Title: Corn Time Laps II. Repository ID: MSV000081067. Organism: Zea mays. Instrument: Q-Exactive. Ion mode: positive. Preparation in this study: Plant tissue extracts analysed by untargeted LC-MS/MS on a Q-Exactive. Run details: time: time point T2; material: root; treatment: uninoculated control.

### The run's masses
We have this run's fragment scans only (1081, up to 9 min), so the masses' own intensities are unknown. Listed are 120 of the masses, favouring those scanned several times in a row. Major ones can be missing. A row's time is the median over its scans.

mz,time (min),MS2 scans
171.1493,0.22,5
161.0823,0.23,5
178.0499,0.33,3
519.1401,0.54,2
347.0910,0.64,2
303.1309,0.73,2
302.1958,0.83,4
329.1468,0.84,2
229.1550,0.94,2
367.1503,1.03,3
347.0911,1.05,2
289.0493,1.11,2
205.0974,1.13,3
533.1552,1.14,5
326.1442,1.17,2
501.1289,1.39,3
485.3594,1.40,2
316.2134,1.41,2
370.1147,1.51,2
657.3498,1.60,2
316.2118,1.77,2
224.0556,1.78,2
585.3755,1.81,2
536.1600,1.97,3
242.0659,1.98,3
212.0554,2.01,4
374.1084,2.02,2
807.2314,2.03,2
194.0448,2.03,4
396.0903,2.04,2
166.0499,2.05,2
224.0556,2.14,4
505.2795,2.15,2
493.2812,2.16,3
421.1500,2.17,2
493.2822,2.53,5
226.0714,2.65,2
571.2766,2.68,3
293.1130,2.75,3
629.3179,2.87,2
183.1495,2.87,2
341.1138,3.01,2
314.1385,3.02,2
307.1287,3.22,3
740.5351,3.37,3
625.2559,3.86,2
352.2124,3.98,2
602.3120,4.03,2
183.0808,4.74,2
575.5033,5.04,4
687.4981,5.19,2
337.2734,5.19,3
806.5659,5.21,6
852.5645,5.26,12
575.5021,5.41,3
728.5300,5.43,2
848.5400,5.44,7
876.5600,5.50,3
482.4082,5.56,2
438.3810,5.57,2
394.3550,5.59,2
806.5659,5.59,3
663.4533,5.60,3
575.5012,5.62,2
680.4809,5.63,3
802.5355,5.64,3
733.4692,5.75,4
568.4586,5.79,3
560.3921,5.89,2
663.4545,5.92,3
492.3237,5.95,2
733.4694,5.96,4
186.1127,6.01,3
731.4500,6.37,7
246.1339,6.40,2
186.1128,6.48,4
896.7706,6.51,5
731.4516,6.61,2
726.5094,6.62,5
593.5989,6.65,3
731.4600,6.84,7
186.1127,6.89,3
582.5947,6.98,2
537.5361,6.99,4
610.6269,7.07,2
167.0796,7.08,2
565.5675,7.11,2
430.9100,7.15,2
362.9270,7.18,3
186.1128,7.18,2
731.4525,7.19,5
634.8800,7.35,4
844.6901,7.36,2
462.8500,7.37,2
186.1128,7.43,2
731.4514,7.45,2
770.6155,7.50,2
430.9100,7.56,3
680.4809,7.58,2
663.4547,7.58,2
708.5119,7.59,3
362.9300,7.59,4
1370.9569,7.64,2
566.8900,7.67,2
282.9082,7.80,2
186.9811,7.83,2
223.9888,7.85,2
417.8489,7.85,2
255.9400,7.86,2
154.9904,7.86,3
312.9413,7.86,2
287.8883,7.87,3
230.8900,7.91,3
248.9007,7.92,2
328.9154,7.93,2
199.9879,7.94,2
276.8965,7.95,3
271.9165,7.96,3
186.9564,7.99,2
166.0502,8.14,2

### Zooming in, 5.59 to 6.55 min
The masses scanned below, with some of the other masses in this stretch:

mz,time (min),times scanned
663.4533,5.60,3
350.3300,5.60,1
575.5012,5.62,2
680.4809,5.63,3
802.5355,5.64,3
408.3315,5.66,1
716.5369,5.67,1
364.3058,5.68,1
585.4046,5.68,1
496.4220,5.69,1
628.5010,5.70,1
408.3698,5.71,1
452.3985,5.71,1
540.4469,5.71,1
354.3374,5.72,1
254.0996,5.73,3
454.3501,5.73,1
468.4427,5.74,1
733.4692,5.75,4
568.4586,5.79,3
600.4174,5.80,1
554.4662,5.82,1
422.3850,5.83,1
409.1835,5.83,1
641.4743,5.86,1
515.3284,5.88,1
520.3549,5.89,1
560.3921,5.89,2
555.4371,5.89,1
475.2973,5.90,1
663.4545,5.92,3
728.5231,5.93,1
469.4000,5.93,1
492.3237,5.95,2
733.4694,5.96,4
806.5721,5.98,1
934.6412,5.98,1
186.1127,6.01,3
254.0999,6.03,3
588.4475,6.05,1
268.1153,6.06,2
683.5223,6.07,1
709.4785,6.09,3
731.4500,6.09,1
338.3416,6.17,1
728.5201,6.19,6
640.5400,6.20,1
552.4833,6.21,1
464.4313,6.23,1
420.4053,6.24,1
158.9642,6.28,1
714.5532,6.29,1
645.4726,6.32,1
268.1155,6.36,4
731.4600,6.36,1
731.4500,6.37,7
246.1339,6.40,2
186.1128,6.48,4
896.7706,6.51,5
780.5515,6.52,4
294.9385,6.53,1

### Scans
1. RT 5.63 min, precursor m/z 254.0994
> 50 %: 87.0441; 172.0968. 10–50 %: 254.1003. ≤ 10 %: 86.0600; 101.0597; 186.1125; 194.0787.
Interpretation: [M+Na]+ of C10H17NO5; best candidate, uncertain: 2-[acetyl(2-acetyloxyethyl)amino]ethyl acetate, CC(=O)OCCN(CCOC(C)=O)C(C)=O. Likely class: Carboxylic acids and derivatives.
Structure candidates for C10H17NO5 [M+Na]+, most likely first:
  2-[acetyl(2-acetyloxyethyl)amino]ethyl acetate, CC(=O)OCCN(CCOC(C)=O)C(C)=O: 65%
  something else: 35%
Annotated peaks:
  254.1003 C10H17NNaO5+ precursor
  194.0787 C8H13NNaO3+ (C2H4O2 lost)
  186.1125 C9H16NO3+ (CHNaO2 lost)
  172.0968 C8H14NO3+ (C2H3NaO2 lost)
  87.0441 C4H7O2+

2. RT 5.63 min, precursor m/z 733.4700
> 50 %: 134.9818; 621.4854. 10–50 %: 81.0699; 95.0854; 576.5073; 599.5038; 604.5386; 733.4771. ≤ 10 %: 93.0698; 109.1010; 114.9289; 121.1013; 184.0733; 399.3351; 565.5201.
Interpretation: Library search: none. Formula: undetermined. Low-mass fragments fit 121.1013 C9H13+, 109.1010 C8H13+, 95.0854 C7H11+, 93.0698 C7H9+, 81.0699 C6H9+.

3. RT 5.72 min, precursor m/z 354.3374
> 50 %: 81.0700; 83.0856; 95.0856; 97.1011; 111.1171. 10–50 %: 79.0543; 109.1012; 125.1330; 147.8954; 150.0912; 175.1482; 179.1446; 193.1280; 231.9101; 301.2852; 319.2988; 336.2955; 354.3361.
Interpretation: The ion is C22H44NO2+.
Structure candidates for C22H40O2 [M+NH4]+, most likely first:
  [(E)-nonadec-8-enyl] prop-2-enoate, C=CC(=O)OCCCCCCCC=CCCCCCCCCCC: 13%
  something else: 87%
Annotated peaks:
  354.3361 C22H44NO2+ precursor
  319.2988 C22H39O+ (H2O + NH3 lost)
  175.1482 C13H19+
  125.1330 C9H17+
  111.1171 C8H15+
  109.1012 C8H13+
  97.1011 C7H13+
  95.0856 C7H11+
  83.0856 C6H11+
  81.0700 C6H9+
  79.0543 C6H7+

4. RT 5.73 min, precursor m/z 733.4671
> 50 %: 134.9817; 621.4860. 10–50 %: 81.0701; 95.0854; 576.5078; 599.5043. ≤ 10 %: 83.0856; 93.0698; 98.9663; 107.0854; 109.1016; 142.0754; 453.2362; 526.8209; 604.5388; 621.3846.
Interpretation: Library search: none. Formula: undetermined. Low-mass fragments fit 95.0854 C7H11+, 93.0698 C7H9+, 81.0701 C6H9+.

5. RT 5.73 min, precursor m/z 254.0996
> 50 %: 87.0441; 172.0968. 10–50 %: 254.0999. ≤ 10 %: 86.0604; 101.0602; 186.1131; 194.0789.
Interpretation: [M+Na]+ of C10H17NO5; best candidate, uncertain: 2-[acetyl(2-acetyloxyethyl)amino]ethyl acetate, CC(=O)OCCN(CCOC(C)=O)C(C)=O. Likely class: Carboxylic acids and derivatives.
Structure candidates for C10H17NO5 [M+Na]+, most likely first:
  2-[acetyl(2-acetyloxyethyl)amino]ethyl acetate, CC(=O)OCCN(CCOC(C)=O)C(C)=O: 65%
  something else: 35%
Annotated peaks:
  254.0999 C10H17NNaO5+ precursor
  194.0789 C8H13NNaO3+ (C2H4O2 lost)
  172.0968 C8H14NO3+ (C2H3NaO2 lost)
  87.0441 C4H7O2+

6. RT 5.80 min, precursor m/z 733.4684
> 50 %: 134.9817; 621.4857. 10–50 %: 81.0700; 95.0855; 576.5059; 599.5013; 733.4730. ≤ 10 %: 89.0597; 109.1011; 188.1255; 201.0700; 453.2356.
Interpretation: Tentative composition C40H69NaO8P+. What was isolated is the M+2 isotope of that ion.

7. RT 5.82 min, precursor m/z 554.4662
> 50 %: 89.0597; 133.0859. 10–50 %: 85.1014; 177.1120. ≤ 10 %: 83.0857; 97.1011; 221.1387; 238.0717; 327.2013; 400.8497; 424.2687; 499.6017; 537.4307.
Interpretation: Ion C29H64NO8+, likely [M+NH4]+ of C29H60O8; structure open. Likely class: Organooxygen compounds.
Structure candidates for C29H60O8 [M+NH4]+, most likely first:
  CCCCCCCCCCCCCCCOCCOCCOCCOCCOCCOCCOCCO: 48%
  something else: 52%
Annotated peaks:
  327.2013 C14H31O8+
  97.1011 C7H13+
  85.1014 C6H13+
  83.0857 C6H11+

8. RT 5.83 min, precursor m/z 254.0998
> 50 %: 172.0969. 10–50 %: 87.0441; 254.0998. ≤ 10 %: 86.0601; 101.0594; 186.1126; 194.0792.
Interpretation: [M+Na]+ of C10H17NO5; best candidate, uncertain: 2-[acetyl(2-acetyloxyethyl)amino]ethyl acetate, CC(=O)OCCN(CCOC(C)=O)C(C)=O. Likely class: Carboxylic acids and derivatives.
Structure candidates for C10H17NO5 [M+Na]+, most likely first:
  2-[acetyl(2-acetyloxyethyl)amino]ethyl acetate, CC(=O)OCCN(CCOC(C)=O)C(C)=O: 65%
  something else: 35%
Annotated peaks:
  254.0998 C10H17NNaO5+ precursor
  194.0792 C8H13NNaO3+ (C2H4O2 lost)
  172.0969 C8H14NO3+ (C2H3NaO2 lost)
  87.0441 C4H7O2+

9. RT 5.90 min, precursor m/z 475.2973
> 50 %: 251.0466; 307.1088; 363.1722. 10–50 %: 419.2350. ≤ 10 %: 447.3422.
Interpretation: [M+H]+ of C28H43O4P; best candidate, uncertain: bis(2,4-ditert-butylphenyl) hydrogen phosphate, CC(C)(C)c1ccc(OP(=O)(O)Oc2ccc(C(C)(C)C)cc2C(C)(C)C)c(C(C)(C)C)c1. Likely class: Organic phosphoric acids and derivatives.
Structure candidates for C28H43O4P [M+H]+, most likely first:
  bis(2,4-ditert-butylphenyl) hydrogen phosphate, CC(C)(C)c1ccc(OP(=O)(O)Oc2ccc(C(C)(C)C)cc2C(C)(C)C)c(C(C)(C)C)c1: 59%
  something else: 41%
Annotated peaks:
  419.2350 C24H36O4P+ (C4H8 lost)
  363.1722 C20H28O4P+
  307.1088 C16H20O4P+
  251.0466 C12H12O4P+

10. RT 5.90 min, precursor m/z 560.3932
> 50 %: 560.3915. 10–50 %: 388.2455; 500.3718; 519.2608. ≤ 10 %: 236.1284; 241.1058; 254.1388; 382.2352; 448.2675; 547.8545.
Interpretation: Tentative composition C31H55NNaO6+. This ion alone may not settle the call.
Annotated peaks:
  560.3915 C31H55NNaO6+ precursor
  500.3718 C29H51NNaO4+ (C2H4O2 lost)
  448.2675 C23H39NNaO6+
  388.2455 C21H35NNaO4+
  382.2352 C21H34O6+•
  254.1388 C13H20NO4+
  241.1058 C10H18NaO5+
  236.1284 C13H18NO3+

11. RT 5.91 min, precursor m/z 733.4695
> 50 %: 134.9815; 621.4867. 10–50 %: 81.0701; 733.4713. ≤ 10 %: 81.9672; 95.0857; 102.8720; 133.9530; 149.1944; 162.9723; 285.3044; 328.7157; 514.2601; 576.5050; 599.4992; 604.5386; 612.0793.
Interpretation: Ion C40H69NaO8P+, likely [M+Na]+ of C40H69O8P; structure open. What was isolated is the M+2 isotope of that ion.

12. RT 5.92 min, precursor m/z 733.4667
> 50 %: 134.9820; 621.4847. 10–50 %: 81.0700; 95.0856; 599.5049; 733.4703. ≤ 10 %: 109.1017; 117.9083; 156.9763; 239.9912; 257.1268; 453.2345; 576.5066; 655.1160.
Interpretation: Tentative composition C40H69NaO8P+. What was isolated is the M+2 isotope of that ion.

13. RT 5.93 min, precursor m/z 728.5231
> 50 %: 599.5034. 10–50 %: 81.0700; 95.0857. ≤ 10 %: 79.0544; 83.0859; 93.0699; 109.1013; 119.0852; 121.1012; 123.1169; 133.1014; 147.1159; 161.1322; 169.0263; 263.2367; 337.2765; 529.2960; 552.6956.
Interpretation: [M+NH4]+ of C40H71O8P; probably CCCCCC=CCC=CCCCCCCCC(=O)OCC(COP(=O)(O)OC)OC(=O)CCCCCCCC=CCC=CCCCCC or a near isomer. Likely class: Glycerophospholipids.
Annotated peaks:
  599.5034 C39H67O4+
  263.2367 C18H31O+
  123.1169 C9H15+
  121.1012 C9H13+
  109.1013 C8H13+
  95.0857 C7H11+
  93.0699 C7H9+
  83.0859 C6H11+
  81.0700 C6H9+

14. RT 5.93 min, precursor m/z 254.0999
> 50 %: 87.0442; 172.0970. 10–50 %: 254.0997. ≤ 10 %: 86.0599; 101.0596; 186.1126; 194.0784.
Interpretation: [M+Na]+ of C10H17NO5; best candidate, uncertain: 2-[acetyl(2-acetyloxyethyl)amino]ethyl acetate, CC(=O)OCCN(CCOC(C)=O)C(C)=O. Likely class: Carboxylic acids and derivatives.
Structure candidates for C10H17NO5 [M+Na]+, most likely first:
  2-[acetyl(2-acetyloxyethyl)amino]ethyl acetate, CC(=O)OCCN(CCOC(C)=O)C(C)=O: 65%
  something else: 35%
Annotated peaks:
  254.0997 C10H17NNaO5+ precursor
  194.0784 C8H13NNaO3+ (C2H4O2 lost)
  172.0970 C8H14NO3+ (C2H3NaO2 lost)
  87.0442 C4H7O2+

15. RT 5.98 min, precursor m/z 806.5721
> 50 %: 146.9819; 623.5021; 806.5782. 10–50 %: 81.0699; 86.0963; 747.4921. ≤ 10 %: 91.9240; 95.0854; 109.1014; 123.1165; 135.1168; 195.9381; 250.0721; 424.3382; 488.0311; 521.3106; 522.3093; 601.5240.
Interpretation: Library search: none. Formula: undetermined. Low-mass fragments fit 109.1014 C8H13+, 86.0963 C5H12N+, 81.0699 C6H9+.

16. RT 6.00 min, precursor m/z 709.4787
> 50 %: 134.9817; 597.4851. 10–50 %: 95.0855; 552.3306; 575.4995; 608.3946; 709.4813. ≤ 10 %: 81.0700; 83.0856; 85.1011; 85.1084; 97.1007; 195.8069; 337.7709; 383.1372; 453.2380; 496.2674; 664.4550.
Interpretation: Ion C38H71NaO8P+, likely [M+Na]+ of C38H71O8P; structure open. Likely class: Glycerophospholipids.
Annotated peaks:
  709.4813 C38H71NaO8P+ precursor
  575.4995 C35H68NaO4+
  453.2380 C22H39NaO6P+
  134.9817 CH5NaO4P+
  97.1007 C7H13+
  95.0855 C7H11+
  85.1011 C6H13+
  83.0856 C6H11+
  81.0700 C6H9+

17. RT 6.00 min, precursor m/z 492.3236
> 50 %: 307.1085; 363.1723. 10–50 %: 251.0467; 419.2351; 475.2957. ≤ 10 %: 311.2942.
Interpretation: Elutes with scan 9, and the two masses fit one molecule, C28H43O4P, as [M+H]+ there and [M+NH4]+ here. [M+NH4]+ of C28H43O4P; best candidate, uncertain: bis(2,4-ditert-butylphenyl) hydrogen phosphate, CC(C)(C)c1ccc(OP(=O)(O)Oc2ccc(C(C)(C)C)cc2C(C)(C)C)c(C(C)(C)C)c1. Likely class: Organic phosphoric acids and derivatives.
Structure candidates for C28H43O4P [M+NH4]+, most likely first:
  bis(2,4-ditert-butylphenyl) hydrogen phosphate, CC(C)(C)c1ccc(OP(=O)(O)Oc2ccc(C(C)(C)C)cc2C(C)(C)C)c(C(C)(C)C)c1: 64%
  bis(2,6-ditert-butylphenyl) hydrogen phosphate, CC(C)(C)c1cccc(C(C)(C)C)c1OP(=O)(O)Oc1c(C(C)(C)C)cccc1C(C)(C)C: 4%
  bis(3,5-ditert-butylphenyl) hydrogen phosphate, CC(C)(C)c1cc(OP(=O)(O)Oc2cc(C(C)(C)C)cc(C(C)(C)C)c2)cc(C(C)(C)C)c1: 3%
  something else: 29%
Annotated peaks:
  475.2957 C28H44O4P+ (NH3 lost)
  419.2351 C24H36O4P+ (C4H11N lost)
  363.1723 C20H28O4P+
  307.1085 C16H20O4P+
  251.0467 C12H12O4P+

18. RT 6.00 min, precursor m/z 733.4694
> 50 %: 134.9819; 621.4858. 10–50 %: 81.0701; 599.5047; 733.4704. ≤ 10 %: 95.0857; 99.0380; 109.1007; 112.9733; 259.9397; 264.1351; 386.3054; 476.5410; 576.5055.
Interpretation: Tentative composition C40H69NaO8P+. What was isolated is the M+2 isotope of that ion.

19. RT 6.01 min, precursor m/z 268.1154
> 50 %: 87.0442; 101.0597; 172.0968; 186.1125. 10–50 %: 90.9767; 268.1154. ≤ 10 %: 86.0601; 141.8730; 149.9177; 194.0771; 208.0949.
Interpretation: Ion C11H19NNaO5+, likely [M+Na]+ of C11H19NO5; structure open. Likely class: Carboxylic acids and derivatives. This ion alone may not settle the call.
Annotated peaks:
  268.1154 C11H19NNaO5+ precursor
  186.1125 C9H16NO3+ (C2H3NaO2 lost)
  172.0968 C8H14NO3+ (C3H5NaO2 lost)
  101.0597 C5H9O2+
  87.0442 C4H7O2+
  86.0601 C4H8NO+

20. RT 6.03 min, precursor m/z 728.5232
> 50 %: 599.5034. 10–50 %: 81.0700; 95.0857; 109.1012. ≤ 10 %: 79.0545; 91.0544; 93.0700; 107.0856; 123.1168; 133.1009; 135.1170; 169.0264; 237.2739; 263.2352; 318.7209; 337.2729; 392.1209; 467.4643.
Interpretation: [M+NH4]+ of C40H71O8P; probably CCCCCC=CCC=CCCCCCCCC(=O)OCC(COP(=O)(O)OC)OC(=O)CCCCCCCC=CCC=CCCCCC or a near isomer.
Annotated peaks:
  599.5034 C39H67O4+
  337.2729 C21H37O3+
  169.0264 C4H10O5P+
  135.1170 C10H15+
  123.1168 C9H15+
  109.1012 C8H13+
  107.0856 C8H11+
  95.0857 C7H11+
  93.0700 C7H9+
  91.0544 C7H7+
  81.0700 C6H9+
  79.0545 C6H7+

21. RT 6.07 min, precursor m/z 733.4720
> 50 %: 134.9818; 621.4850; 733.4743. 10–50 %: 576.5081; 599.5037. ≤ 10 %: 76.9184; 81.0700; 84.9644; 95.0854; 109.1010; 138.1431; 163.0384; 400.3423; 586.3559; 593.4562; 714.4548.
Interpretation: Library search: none. Formula: undetermined. Low-mass fragments fit 109.1010 C8H13+, 95.0854 C7H11+, 81.0700 C6H9+.

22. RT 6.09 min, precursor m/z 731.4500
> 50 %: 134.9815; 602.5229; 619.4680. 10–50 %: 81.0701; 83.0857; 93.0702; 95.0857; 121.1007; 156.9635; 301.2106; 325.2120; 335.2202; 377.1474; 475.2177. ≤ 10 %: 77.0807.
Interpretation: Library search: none. Formula: undetermined. Low-mass fragments fit 121.1007 C9H13+, 95.0857 C7H11+, 93.0702 C7H9+, 83.0857 C6H11+, 81.0701 C6H9+.

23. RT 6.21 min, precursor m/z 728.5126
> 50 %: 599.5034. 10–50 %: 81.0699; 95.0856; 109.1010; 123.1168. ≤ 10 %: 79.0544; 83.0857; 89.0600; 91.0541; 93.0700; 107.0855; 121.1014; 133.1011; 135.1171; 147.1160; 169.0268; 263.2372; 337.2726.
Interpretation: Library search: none. Tentative formulas, best first: C43H70NO8+, score 0.19. Low-mass fragments fit 123.1168 C9H15+, 109.1010 C8H13+, 95.0856 C7H11+, 93.0700 C7H9+, 81.0699 C6H9+.

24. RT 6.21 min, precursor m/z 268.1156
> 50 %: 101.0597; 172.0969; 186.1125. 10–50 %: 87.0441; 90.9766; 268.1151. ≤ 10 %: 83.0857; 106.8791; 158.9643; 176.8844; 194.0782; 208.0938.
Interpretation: Ion C11H19NNaO5+, likely [M+Na]+ of C11H19NO5; structure open. Likely class: Carboxylic acids and derivatives. This ion alone may not settle the call.
Annotated peaks:
  268.1151 C11H19NNaO5+ precursor
  208.0938 C9H15NNaO3+ (C2H4O2 lost)
  186.1125 C9H16NO3+ (C2H3NaO2 lost)
  172.0969 C8H14NO3+ (C3H5NaO2 lost)
  101.0597 C5H9O2+
  87.0441 C4H7O2+

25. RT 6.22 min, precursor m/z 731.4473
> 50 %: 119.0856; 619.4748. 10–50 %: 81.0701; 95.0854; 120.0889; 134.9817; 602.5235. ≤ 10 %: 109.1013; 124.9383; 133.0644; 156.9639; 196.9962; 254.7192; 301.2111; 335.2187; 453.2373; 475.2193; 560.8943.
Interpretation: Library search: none. Formula: undetermined. Low-mass fragments fit 119.0856 C9H11+, 95.0854 C7H11+, 81.0701 C6H9+.

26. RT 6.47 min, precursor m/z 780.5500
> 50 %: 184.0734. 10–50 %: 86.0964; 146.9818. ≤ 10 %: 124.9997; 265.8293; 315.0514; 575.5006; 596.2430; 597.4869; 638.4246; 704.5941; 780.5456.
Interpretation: Ion C44H79NO8P+, likely [M+H]+ of C44H78NO8P; structure open. Likely class: Glycerophospholipids.
Annotated peaks:
  780.5456 C44H79NO8P+ precursor
  184.0734 C5H15NO4P+
  86.0964 C5H12N+

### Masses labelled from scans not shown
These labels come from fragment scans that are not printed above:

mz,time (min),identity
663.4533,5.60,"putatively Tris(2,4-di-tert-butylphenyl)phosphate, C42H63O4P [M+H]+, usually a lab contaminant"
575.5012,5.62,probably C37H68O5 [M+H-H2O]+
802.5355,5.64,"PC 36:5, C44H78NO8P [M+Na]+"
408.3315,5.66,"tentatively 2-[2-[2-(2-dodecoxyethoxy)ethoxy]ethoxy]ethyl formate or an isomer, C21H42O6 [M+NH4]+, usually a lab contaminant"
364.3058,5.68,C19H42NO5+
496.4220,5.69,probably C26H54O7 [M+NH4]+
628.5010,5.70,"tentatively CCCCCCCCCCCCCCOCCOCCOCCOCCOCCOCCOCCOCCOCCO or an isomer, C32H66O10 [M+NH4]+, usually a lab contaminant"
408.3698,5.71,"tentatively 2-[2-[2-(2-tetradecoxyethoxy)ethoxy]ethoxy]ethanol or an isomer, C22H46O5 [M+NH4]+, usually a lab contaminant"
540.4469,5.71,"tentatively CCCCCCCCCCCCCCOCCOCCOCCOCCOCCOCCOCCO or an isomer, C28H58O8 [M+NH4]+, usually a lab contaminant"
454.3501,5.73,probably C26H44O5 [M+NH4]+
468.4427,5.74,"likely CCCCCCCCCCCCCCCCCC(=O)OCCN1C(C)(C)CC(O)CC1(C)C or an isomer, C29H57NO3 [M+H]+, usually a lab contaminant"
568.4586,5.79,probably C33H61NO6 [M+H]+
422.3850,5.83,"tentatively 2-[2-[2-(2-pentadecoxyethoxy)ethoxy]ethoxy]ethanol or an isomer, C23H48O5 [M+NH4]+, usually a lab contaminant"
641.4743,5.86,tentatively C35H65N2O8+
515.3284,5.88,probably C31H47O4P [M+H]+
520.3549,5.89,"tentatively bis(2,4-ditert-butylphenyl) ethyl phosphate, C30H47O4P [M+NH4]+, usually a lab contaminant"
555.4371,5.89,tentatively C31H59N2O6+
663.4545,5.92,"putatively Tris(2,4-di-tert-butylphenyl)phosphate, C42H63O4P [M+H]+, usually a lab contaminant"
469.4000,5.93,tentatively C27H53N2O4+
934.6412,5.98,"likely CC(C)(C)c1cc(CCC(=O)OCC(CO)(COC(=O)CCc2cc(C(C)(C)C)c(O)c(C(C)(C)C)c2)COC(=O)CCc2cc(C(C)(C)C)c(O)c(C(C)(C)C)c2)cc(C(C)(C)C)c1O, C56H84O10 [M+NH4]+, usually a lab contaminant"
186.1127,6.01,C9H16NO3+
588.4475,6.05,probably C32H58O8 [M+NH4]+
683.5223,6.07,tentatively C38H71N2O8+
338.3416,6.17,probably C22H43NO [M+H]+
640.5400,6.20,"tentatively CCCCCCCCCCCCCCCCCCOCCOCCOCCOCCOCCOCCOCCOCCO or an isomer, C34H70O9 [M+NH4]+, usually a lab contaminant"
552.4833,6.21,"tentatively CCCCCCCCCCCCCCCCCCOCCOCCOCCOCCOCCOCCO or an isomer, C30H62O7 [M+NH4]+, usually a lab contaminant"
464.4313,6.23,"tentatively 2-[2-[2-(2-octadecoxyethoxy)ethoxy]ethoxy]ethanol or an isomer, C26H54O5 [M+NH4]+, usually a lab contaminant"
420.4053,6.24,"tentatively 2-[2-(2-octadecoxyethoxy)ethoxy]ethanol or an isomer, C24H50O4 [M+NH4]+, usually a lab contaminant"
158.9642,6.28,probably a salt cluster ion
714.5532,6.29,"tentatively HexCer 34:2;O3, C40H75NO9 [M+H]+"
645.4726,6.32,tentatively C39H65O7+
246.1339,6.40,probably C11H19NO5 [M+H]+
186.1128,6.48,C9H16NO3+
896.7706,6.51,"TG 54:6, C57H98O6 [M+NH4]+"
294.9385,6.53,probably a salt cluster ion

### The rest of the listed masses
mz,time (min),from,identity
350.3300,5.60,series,"probably a PEG-type polymer or detergent, in a series 44.026 Da apart in neutral mass"
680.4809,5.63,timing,"probably [M+NH4]+ of the molecule that gives 663.4533 (putatively Tris(2,4-di-tert-butylphenyl)phosphate), usually a lab contaminant"
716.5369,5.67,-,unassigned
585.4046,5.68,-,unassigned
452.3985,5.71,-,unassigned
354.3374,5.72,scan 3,C22H44NO2+
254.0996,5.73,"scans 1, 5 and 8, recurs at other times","tentatively 2-[acetyl(2-acetyloxyethyl)amino]ethyl acetate, C10H17NO5 [M+Na]+, usually a lab contaminant (perhaps background, or a peak's tail)"
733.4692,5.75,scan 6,perhaps an isotope peak of C40H69NaO8P+
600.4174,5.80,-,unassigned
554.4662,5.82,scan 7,probably C29H60O8 [M+NH4]+
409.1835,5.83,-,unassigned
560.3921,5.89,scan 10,tentatively C31H55NNaO6+
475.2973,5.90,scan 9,"tentatively bis(2,4-ditert-butylphenyl) hydrogen phosphate, C28H43O4P [M+H]+, usually a lab contaminant"
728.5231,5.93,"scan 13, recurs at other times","likely CCCCCC=CCC=CCCCCCCCC(=O)OCC(COP(=O)(O)OC)OC(=O)CCCCCCCC=CCC=CCCCCC or an isomer, C40H71O8P [M+NH4]+ (perhaps background, or a peak's tail)"
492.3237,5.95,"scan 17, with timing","probably [M+NH4]+ of the molecule that gives 475.2973 (C28H43O4P), usually a lab contaminant"
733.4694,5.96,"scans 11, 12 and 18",perhaps an isotope peak of C40H69NaO8P+
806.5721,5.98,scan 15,unassigned
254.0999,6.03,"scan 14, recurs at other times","tentatively 2-[acetyl(2-acetyloxyethyl)amino]ethyl acetate, C10H17NO5 [M+Na]+, usually a lab contaminant (perhaps background, or a peak's tail)"
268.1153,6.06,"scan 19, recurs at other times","probably C11H19NO5 [M+Na]+ (perhaps background, or a peak's tail)"
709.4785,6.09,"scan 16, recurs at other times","probably C38H71O8P [M+Na]+ (perhaps background, or a peak's tail)"
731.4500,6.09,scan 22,unassigned
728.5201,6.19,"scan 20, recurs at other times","likely CCCCCC=CCC=CCCCCCCCC(=O)OCC(COP(=O)(O)OC)OC(=O)CCCCCCCC=CCC=CCCCCC or an isomer, C40H71O8P [M+NH4]+ (perhaps background, or a peak's tail)"
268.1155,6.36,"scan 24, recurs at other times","probably C11H19NO5 [M+Na]+ (perhaps background, or a peak's tail)"
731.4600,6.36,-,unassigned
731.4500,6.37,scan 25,unassigned
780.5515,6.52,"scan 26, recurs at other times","probably C44H78NO8P [M+H]+ (perhaps background, or a peak's tail)"

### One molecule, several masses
- At 5.60 min, 2 masses probably come from one molecule, putatively Tris(2,4-di-tert-butylphenyl)phosphate (C42H63O4P), usually a lab contaminant: 663.4533 [M+H]+ and 680.4809 [M+NH4]+.
- At 5.90 min, 2 masses probably come from one molecule, tentatively bis(2,4-ditert-butylphenyl) hydrogen phosphate (C28H43O4P), usually a lab contaminant: 475.2973 [M+H]+ and 492.3237 [M+NH4]+.